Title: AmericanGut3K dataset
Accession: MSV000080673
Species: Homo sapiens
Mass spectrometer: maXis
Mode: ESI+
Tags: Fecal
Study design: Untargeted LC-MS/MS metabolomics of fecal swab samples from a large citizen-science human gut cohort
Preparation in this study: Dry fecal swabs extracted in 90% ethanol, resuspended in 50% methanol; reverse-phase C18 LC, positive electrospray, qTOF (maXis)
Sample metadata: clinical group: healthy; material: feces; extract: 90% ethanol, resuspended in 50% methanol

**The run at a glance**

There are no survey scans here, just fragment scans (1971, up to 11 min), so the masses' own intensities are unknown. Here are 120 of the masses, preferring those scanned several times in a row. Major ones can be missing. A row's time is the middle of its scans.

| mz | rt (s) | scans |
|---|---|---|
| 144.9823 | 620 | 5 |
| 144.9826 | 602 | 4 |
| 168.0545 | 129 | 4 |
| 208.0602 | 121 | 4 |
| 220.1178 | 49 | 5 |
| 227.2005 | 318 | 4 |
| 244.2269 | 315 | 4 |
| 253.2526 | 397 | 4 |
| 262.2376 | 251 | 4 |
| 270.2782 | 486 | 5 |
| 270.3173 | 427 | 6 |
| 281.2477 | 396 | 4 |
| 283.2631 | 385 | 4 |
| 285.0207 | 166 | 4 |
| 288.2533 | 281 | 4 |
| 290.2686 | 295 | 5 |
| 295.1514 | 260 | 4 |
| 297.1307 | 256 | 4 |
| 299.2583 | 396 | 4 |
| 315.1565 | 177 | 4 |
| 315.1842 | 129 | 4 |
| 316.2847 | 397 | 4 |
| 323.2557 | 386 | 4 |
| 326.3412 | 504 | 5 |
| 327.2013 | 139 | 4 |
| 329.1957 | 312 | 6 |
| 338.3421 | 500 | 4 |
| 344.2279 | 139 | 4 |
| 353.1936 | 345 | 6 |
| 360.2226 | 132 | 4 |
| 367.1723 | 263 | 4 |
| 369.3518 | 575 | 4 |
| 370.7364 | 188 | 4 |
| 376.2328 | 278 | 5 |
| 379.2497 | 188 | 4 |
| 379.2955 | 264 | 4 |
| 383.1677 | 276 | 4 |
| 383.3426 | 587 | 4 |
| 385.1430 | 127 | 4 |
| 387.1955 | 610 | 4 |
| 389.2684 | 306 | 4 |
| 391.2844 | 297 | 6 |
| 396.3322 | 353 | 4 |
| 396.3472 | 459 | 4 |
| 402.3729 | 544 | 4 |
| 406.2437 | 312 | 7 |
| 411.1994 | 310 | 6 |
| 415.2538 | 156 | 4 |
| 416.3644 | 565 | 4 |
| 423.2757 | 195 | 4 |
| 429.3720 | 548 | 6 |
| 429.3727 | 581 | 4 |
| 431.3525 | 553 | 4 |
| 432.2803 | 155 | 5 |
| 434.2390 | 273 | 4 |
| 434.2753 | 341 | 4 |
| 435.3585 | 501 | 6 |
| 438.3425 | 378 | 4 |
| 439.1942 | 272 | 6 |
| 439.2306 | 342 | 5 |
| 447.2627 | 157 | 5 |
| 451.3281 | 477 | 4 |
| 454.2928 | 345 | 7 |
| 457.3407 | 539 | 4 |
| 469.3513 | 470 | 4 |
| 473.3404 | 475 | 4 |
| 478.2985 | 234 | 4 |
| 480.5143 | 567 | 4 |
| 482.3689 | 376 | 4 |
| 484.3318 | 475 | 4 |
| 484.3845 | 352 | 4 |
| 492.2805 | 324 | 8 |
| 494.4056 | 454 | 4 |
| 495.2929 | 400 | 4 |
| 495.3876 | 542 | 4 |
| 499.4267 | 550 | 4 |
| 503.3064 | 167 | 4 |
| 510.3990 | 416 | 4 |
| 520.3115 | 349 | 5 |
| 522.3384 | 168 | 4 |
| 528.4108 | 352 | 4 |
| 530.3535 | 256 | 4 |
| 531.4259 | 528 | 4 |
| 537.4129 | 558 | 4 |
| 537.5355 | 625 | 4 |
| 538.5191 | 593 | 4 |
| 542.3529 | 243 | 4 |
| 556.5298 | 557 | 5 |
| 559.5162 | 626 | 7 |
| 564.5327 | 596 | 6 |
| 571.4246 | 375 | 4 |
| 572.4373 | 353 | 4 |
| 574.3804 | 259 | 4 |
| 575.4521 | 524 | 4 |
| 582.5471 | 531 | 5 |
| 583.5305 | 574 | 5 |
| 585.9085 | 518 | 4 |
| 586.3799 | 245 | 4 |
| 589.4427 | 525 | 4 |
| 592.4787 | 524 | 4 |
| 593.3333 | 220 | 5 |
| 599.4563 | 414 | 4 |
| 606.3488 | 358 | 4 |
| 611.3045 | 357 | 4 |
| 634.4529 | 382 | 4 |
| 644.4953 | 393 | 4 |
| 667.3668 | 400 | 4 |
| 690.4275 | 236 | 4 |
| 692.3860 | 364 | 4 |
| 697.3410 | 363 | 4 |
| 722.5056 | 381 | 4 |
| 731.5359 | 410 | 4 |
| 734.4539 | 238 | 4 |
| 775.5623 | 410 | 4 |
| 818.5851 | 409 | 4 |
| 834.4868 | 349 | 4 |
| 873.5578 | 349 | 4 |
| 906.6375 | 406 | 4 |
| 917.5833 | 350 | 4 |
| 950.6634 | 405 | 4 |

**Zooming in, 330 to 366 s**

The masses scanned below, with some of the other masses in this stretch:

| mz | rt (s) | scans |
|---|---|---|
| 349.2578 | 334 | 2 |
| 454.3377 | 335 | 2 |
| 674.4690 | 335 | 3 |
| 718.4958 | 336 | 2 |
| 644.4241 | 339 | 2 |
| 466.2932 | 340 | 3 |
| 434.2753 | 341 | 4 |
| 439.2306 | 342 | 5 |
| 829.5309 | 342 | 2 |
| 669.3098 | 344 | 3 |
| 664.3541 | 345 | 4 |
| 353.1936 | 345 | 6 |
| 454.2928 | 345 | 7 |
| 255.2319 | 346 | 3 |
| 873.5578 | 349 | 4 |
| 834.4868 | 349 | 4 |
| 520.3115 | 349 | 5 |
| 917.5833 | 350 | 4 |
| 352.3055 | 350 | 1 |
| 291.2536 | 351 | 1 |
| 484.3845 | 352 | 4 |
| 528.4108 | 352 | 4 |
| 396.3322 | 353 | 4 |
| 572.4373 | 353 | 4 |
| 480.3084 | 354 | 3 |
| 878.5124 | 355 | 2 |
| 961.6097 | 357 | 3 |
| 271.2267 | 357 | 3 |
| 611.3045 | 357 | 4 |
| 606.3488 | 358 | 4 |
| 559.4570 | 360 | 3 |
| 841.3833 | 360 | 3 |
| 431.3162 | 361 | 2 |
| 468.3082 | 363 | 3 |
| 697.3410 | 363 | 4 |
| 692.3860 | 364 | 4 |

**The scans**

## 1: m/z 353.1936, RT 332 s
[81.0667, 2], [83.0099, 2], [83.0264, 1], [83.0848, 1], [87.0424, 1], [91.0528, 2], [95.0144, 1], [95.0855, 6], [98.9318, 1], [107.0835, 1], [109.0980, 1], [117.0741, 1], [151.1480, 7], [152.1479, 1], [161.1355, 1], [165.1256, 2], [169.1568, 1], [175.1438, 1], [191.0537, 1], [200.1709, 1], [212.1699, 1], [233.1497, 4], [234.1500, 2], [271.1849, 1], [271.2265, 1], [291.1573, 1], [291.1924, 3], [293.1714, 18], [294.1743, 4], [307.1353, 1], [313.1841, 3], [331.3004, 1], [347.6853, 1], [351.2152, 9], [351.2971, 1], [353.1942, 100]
Ion C17H30NaO6+, likely [M+Na]+ of C17H30O6; structure open.
Ranked candidates for C17H30O6 [M+Na]+:
- (3,7-diacetyloxy-2,8-dimethylnonan-5-yl) acetate, CC(=O)OC(CC(OC(C)=O)C(C)C)CC(OC(C)=O)C(C)C, p=0.11
- 2,2-bis(acetyloxymethyl)nonyl acetate, CCCCCCCC(COC(C)=O)(COC(C)=O)COC(C)=O, p=0.11
- other, p=0.78
Annotated peaks:
- 83.0099 = C2H4NaO2+
- 83.0848 = C6H11+
- 95.0855 = C7H11+
- 151.1480 = C11H19+
- 165.1256 = C9H18NaO+ loss of C8H12O5
- 191.0537 = C7H11O6+ loss of C10H19Na
- 233.1497 = C13H22NaO2+ loss of C4H8O4
- 291.1924 = C16H28NaO3+ loss of CH2O3
- 293.1714 = C15H26NaO4+ loss of C2H4O2
- 353.1942 = C17H30NaO6+ (precursor)

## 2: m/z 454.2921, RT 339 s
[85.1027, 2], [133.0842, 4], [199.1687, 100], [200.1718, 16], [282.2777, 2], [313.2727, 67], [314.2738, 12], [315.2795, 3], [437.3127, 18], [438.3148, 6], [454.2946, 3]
Level 3: LPE 16:0 | C21H44NO7P | [M+H]+. The spectrum gives chain length, not branching or attachment site.
Annotated peaks:
- 199.1687 = C12H23O2+
- 313.2727 = C19H37O3+ loss of C2H8NO4P
- 454.2946 = C21H45NO7P+ (precursor)

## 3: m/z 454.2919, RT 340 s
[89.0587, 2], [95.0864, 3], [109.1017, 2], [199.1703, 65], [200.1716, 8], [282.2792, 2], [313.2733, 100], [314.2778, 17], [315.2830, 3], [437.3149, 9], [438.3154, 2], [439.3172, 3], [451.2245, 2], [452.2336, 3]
Lipid: LPE 16:0 (C21H44NO7P, [M+H]+). Branching and the place of the chain on the backbone are not determined.
Annotated peaks:
- 313.2733 = C19H37O3+ loss of C2H8NO4P

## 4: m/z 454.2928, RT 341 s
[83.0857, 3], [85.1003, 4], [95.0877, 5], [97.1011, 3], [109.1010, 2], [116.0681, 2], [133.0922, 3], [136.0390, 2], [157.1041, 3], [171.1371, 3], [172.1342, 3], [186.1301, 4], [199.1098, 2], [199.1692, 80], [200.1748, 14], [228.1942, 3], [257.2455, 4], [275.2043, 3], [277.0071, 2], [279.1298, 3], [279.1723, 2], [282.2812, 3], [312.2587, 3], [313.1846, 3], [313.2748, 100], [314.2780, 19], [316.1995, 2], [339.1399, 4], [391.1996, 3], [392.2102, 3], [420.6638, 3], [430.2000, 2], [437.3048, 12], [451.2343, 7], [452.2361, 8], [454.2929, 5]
Fragments are those of a lysophosphatidylethanolamine. Mass fits LPE 16:0, C21H44NO7P, as [M+H]+.
Annotated peaks:
- 199.1692 = C12H23O2+
- 257.2455 = C16H33O2+ loss of C5H12NO5P
- 313.2748 = C19H37O3+ loss of C2H8NO4P
- 454.2929 = C21H45NO7P+ (precursor)

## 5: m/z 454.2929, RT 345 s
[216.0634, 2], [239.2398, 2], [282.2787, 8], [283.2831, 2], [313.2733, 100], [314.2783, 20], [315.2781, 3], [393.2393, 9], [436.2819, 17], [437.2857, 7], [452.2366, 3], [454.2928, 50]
lysophosphatidylethanolamine; LPE 16:0; C21H44NO7P; [M+H]+.
Annotated peaks:
- 282.2787 = C18H36NO+ loss of C3H9O6P
- 313.2733 = C19H37O3+ loss of C2H8NO4P
- 393.2393 = C19H38O6P+ loss of C2H7NO
- 436.2819 = C21H43NO6P+ loss of H2O
- 454.2928 = C21H45NO7P+ (precursor)

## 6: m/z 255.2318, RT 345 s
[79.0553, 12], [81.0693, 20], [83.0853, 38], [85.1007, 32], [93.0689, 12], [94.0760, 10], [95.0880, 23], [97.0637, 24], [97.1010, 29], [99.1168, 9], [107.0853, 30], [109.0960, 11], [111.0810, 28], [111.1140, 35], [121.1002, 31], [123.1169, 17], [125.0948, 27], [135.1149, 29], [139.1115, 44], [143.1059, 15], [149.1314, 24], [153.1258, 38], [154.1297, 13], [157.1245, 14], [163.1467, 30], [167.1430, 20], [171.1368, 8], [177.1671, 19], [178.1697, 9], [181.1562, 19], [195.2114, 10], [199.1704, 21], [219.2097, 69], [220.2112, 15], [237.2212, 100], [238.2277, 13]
Composition C16H31O2+; not identified further.
Annotated peaks:
- 81.0693 = C6H9+ loss of C10H22O2
- 83.0853 = C6H11+ loss of C10H20O2
- 85.1007 = C6H13+ loss of C10H18O2
- 93.0689 = C7H9+
- 97.0637 = C6H9O+ loss of C10H22O
- 97.1010 = C7H13+ loss of C9H18O2
- 99.1168 = C7H15+ loss of C9H16O2
- 107.0853 = C8H11+
- 111.0810 = C7H11O+ loss of C9H20O
- 121.1002 = C9H13+
- 123.1169 = C9H15+ loss of C7H16O2
- 125.0948 = C8H13O+ loss of C8H18O
- 139.1115 = C9H15O+ loss of C7H16O
- 143.1059 = C8H15O2+ loss of C8H16
- 167.1430 = C11H19O+ loss of C5H12O
- 171.1368 = C10H19O2+ loss of C6H12
- 195.2114 = C14H27+ loss of C2H4O2
- 219.2097 = C16H27+ loss of 2 H2O
- 237.2212 = C16H29O+ loss of H2O

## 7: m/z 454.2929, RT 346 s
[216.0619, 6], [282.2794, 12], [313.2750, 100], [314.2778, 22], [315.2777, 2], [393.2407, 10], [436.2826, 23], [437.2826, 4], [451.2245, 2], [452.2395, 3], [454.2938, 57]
Level 3: LPE 16:0 | C21H44NO7P | [M+H]+.
Annotated peaks:
- 216.0619 = C5H15NO6P+
- 282.2794 = C18H36NO+ loss of C3H9O6P
- 313.2750 = C19H37O3+ loss of C2H8NO4P
- 393.2407 = C19H38O6P+ loss of C2H7NO
- 436.2826 = C21H43NO6P+ loss of H2O
- 454.2938 = C21H45NO7P+ (precursor)

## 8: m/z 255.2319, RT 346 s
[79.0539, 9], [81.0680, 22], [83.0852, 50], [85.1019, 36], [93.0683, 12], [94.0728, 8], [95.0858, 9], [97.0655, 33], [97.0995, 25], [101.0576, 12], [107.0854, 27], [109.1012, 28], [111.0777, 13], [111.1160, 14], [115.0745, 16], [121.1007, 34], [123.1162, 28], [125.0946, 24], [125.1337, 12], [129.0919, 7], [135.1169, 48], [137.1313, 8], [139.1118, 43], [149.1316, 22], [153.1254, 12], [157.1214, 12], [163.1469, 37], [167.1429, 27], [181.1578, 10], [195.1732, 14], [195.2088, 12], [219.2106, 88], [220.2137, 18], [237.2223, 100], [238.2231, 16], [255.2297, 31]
Composition C16H31O2+; not identified further.
Annotated peaks:
- 79.0539 = C6H7+
- 83.0852 = C6H11+ loss of C10H20O2
- 85.1019 = C6H13+ loss of C10H18O2
- 95.0858 = C7H11+ loss of C9H20O2
- 97.0655 = C6H9O+ loss of C10H22O
- 107.0854 = C8H11+
- 109.1012 = C8H13+ loss of C8H18O2
- 111.1160 = C8H15+ loss of C8H16O2
- 115.0745 = C6H11O2+ loss of C10H20
- 121.1007 = C9H13+
- 123.1162 = C9H15+ loss of C7H16O2
- 135.1169 = C10H15+
- 137.1313 = C10H17+ loss of C6H14O2
- 139.1118 = C9H15O+ loss of C7H16O
- 157.1214 = C9H17O2+ loss of C7H14
- 167.1429 = C11H19O+ loss of C5H12O
- 181.1578 = C12H21O+ loss of C4H10O
- 195.1732 = C13H23O+ loss of C3H8O
- 219.2106 = C16H27+ loss of 2 H2O
- 237.2223 = C16H29O+ loss of H2O
- 255.2297 = C16H31O2+ (precursor)

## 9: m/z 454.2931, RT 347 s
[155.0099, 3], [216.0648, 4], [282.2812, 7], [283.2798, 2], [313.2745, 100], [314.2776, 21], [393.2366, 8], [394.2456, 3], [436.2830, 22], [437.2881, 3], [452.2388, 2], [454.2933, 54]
[M+H]+ of LPE 16:0, C21H44NO7P (rule-based lipid annotation).
Annotated peaks:
- 313.2745 = C19H37O3+ loss of C2H8NO4P
- 393.2366 = C19H38O6P+ loss of C2H7NO
- 436.2830 = C21H43NO6P+ loss of H2O
- 454.2933 = C21H45NO7P+ (precursor)

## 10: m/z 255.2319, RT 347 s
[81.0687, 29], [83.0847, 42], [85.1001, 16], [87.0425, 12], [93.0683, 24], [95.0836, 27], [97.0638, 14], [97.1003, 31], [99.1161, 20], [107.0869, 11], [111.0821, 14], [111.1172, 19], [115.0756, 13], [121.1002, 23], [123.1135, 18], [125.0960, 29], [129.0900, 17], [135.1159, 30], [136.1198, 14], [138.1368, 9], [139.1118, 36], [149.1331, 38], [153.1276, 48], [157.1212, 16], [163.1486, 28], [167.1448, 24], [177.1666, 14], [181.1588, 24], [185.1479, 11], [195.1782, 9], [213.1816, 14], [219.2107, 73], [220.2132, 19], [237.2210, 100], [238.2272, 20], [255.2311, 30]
Composition C16H31O2+; not identified further.
Annotated peaks:
- 81.0687 = C6H9+ loss of C10H22O2
- 83.0847 = C6H11+ loss of C10H20O2
- 85.1001 = C6H13+ loss of C10H18O2
- 97.0638 = C6H9O+ loss of C10H22O
- 97.1003 = C7H13+ loss of C9H18O2
- 99.1161 = C7H15+ loss of C9H16O2
- 111.1172 = C8H15+ loss of C8H16O2
- 115.0756 = C6H11O2+ loss of C10H20
- 121.1002 = C9H13+
- 125.0960 = C8H13O+ loss of C8H18O
- 129.0900 = C7H13O2+ loss of C9H18
- 135.1159 = C10H15+
- 139.1118 = C9H15O+ loss of C7H16O
- 153.1276 = C10H17O+ loss of C6H14O
- 157.1212 = C9H17O2+ loss of C7H14
- 181.1588 = C12H21O+ loss of C4H10O
- 219.2107 = C16H27+ loss of 2 H2O
- 237.2210 = C16H29O+ loss of H2O
- 255.2311 = C16H31O2+ (precursor)

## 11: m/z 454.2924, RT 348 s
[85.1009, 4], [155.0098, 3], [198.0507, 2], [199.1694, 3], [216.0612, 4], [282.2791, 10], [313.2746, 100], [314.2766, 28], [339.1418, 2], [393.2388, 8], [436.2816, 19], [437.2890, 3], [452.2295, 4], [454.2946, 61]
Level 3: LPE 16:0 | C21H44NO7P | [M+H]+.
Annotated peaks:
- 282.2791 = C18H36NO+ loss of C3H9O6P
- 313.2746 = C19H37O3+ loss of C2H8NO4P
- 393.2388 = C19H38O6P+ loss of C2H7NO
- 436.2816 = C21H43NO6P+ loss of H2O
- 454.2946 = C21H45NO7P+ (precursor)

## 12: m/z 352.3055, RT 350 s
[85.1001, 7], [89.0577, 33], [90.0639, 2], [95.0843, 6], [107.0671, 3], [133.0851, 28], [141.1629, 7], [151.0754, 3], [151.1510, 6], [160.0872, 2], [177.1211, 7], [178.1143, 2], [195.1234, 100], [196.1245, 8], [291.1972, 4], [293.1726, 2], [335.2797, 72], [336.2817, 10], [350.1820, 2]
Ion C18H42NO5+, likely [M+NH4]+ of C18H38O5; structure open.
Ranked candidates for C18H38O5 [M+NH4]+:
- 2-[2-[2-(2-decoxyethoxy)ethoxy]ethoxy]ethanol, CCCCCCCCCCOCCOCCOCCOCCO, p=0.49
- 2-[2-[2-[2-(2-methylnonoxy)ethoxy]ethoxy]ethoxy]ethanol, CCCCCCCC(C)COCCOCCOCCOCCO, p=0.06
- 2-[2-[2-[2-(8-methylnonoxy)ethoxy]ethoxy]ethoxy]ethanol, CC(C)CCCCCCCOCCOCCOCCOCCO, p=0.06
- 2-[2-[2-[2-(2-propylheptoxy)ethoxy]ethoxy]ethoxy]ethanol, CCCCCC(CCC)COCCOCCOCCOCCO, p=0.04
- other, p=0.35
Annotated peaks:
- 85.1001 = C6H13+
- 95.0843 = C7H11+
- 141.1629 = C10H21+
- 195.1234 = C8H19O5+ loss of C10H23N
- 335.2797 = C18H39O5+ loss of NH3

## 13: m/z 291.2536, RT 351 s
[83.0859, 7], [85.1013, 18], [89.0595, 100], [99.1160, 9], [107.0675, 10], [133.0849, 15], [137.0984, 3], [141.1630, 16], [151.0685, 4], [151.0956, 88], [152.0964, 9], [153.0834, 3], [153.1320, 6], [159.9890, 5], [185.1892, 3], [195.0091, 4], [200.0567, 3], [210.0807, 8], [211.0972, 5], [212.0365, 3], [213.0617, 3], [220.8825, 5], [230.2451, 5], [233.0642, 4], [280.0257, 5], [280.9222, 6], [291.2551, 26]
Ion C16H35O4+, likely [M+H]+ of C16H34O4; structure open.
Annotated peaks:
- 83.0859 = C6H11+
- 85.1013 = C6H13+
- 99.1160 = C7H15+ loss of C9H20O4
- 141.1630 = C10H21+ loss of C6H14O4
- 151.0956 = C6H15O4+ loss of C10H20
- 291.2551 = C16H35O4+ (precursor)

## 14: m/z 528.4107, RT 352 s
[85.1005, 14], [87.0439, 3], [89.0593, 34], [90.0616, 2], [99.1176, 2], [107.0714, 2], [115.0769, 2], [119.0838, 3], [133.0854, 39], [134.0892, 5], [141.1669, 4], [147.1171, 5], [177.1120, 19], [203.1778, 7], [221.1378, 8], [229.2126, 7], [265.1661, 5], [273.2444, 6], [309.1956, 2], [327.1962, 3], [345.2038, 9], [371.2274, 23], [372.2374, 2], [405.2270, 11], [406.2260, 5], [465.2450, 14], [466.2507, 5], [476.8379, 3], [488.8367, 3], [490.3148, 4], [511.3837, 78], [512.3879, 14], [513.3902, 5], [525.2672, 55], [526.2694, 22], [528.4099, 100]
Ion C26H58NO9+, likely [M+NH4]+ of C26H54O9; structure open. Class: Organooxygen compounds.
Ranked candidates for C26H54O9 [M+NH4]+:
- CCCCCCCCCCOCCOCCOCCOCCOCCOCCOCCOCCO, p=0.45
- CC(C)CCCCCCCOCCOCCOCCOCCOCCOCCOCCOCCO, p=0.05
- CCCCCC(CCC)COCCOCCOCCOCCOCCOCCOCCOCCO, p=0.04
- other, p=0.46
Annotated peaks:
- 85.1005 = C6H13+
- 87.0439 = C4H7O2+
- 89.0593 = C4H9O2+
- 147.1171 = C11H15+
- 203.1778 = C15H23+
- 221.1378 = C10H21O5+
- 371.2274 = C16H35O9+ loss of C10H23N
- 511.3837 = C26H55O9+ loss of NH3
- 528.4099 = C26H58NO9+ (precursor)

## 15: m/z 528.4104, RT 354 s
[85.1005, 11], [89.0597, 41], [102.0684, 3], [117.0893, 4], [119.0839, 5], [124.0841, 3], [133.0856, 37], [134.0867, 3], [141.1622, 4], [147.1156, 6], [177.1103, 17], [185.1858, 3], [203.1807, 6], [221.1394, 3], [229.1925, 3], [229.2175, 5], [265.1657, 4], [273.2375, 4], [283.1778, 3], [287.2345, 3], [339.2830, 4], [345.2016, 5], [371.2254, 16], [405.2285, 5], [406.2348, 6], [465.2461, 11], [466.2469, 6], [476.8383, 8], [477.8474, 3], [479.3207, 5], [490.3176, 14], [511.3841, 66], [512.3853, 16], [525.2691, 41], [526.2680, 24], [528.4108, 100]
Ion C26H58NO9+, likely [M+NH4]+ of C26H54O9; structure open.
Ranked candidates for C26H54O9 [M+NH4]+:
- CCCCCCCCCCOCCOCCOCCOCCOCCOCCOCCOCCO, p=0.45
- CC(C)CCCCCCCOCCOCCOCCOCCOCCOCCOCCOCCO, p=0.05
- CCCCCC(CCC)COCCOCCOCCOCCOCCOCCOCCOCCO, p=0.04
- other, p=0.46
Annotated peaks:
- 85.1005 = C6H13+
- 89.0597 = C4H9O2+
- 147.1156 = C11H15+
- 265.1657 = C12H25O6+
- 287.2345 = C20H31O+
- 371.2254 = C16H35O9+ loss of C10H23N
- 511.3841 = C26H55O9+ loss of NH3
- 528.4108 = C26H58NO9+ (precursor)

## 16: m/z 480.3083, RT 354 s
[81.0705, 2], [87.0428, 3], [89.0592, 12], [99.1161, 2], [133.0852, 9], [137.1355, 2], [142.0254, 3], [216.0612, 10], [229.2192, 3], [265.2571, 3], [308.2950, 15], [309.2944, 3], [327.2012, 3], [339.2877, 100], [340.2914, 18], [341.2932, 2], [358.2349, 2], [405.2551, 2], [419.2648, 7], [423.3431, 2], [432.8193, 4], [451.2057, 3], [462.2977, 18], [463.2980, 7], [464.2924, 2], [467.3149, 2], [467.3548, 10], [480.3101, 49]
Lipid: LPE 18:1 (C23H46NO7P, [M+H]+). Double-bond position and branching are not determined.
Annotated peaks:
- 89.0592 = C4H9O2+
- 308.2950 = C20H38NO+ loss of C3H9O6P
- 339.2877 = C21H39O3+ loss of C2H8NO4P
- 462.2977 = C23H45NO6P+ loss of H2O
- 480.3101 = C23H47NO7P+ (precursor)

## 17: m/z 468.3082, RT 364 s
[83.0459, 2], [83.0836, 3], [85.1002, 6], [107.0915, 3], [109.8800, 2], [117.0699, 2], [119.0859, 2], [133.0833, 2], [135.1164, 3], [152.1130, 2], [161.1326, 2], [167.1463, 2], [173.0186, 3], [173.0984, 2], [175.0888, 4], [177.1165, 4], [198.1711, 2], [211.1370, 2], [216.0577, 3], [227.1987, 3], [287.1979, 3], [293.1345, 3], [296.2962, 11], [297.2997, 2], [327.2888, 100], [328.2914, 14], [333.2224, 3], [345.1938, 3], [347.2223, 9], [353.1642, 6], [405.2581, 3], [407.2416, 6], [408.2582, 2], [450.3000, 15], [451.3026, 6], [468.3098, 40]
Lipid: LPE 17:0 (C22H46NO7P, [M+H]+).
Annotated peaks:
- 85.1002 = C6H13+
- 327.2888 = C20H39O3+ loss of C2H8NO4P
- 468.3098 = C22H47NO7P+ (precursor)

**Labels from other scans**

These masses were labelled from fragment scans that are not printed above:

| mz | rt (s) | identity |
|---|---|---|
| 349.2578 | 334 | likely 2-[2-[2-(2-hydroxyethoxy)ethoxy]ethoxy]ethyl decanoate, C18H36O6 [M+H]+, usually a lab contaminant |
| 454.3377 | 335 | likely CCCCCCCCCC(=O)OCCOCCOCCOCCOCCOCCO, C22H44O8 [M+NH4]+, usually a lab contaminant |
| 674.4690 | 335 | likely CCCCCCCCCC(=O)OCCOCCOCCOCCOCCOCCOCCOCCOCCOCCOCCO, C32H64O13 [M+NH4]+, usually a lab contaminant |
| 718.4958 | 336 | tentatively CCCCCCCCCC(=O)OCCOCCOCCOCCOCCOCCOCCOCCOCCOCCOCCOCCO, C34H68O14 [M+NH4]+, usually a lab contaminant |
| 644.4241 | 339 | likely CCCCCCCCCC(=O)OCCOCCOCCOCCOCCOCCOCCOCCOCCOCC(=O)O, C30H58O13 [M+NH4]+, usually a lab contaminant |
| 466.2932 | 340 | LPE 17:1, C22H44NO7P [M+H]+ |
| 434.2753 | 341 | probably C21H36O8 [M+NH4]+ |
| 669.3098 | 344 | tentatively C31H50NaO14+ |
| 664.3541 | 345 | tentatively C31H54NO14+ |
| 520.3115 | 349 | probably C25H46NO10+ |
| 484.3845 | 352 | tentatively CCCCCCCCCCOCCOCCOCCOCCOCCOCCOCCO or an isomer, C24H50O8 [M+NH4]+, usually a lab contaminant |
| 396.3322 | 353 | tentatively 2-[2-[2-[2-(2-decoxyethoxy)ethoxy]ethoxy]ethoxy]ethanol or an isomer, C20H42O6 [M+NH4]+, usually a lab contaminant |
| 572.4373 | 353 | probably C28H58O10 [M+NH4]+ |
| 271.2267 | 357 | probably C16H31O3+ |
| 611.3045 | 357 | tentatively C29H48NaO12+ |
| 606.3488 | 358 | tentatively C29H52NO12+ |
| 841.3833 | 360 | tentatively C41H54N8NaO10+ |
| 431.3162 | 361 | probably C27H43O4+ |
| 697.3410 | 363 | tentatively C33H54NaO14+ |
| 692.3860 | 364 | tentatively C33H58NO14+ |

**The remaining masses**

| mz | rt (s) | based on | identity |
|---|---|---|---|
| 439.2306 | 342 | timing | probably [M+Na]+ of the molecule that gives 434.2753 (C21H36O8) |
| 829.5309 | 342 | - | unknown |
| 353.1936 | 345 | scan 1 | probably C17H30O6 [M+Na]+ |
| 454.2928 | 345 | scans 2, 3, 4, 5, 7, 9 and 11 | LPE 16:0, C21H44NO7P [M+H]+ |
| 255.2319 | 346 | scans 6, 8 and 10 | C16H31O2+ |
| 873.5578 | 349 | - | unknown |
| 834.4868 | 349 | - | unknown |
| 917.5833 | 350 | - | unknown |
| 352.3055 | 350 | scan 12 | probably C18H38O5 [M+NH4]+ |
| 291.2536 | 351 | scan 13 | probably C16H34O4 [M+H]+ |
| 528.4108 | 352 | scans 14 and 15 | probably C26H54O9 [M+NH4]+ |
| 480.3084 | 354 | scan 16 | LPE 18:1, C23H46NO7P [M+H]+ |
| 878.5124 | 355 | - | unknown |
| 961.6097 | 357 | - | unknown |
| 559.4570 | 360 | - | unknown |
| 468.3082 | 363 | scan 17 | LPE 17:0, C22H46NO7P [M+H]+ |

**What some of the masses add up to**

- At 341 s, 2 masses probably come from one molecule, C21H36O8: 434.2753 [M+NH4]+ and 439.2306 [M+Na]+.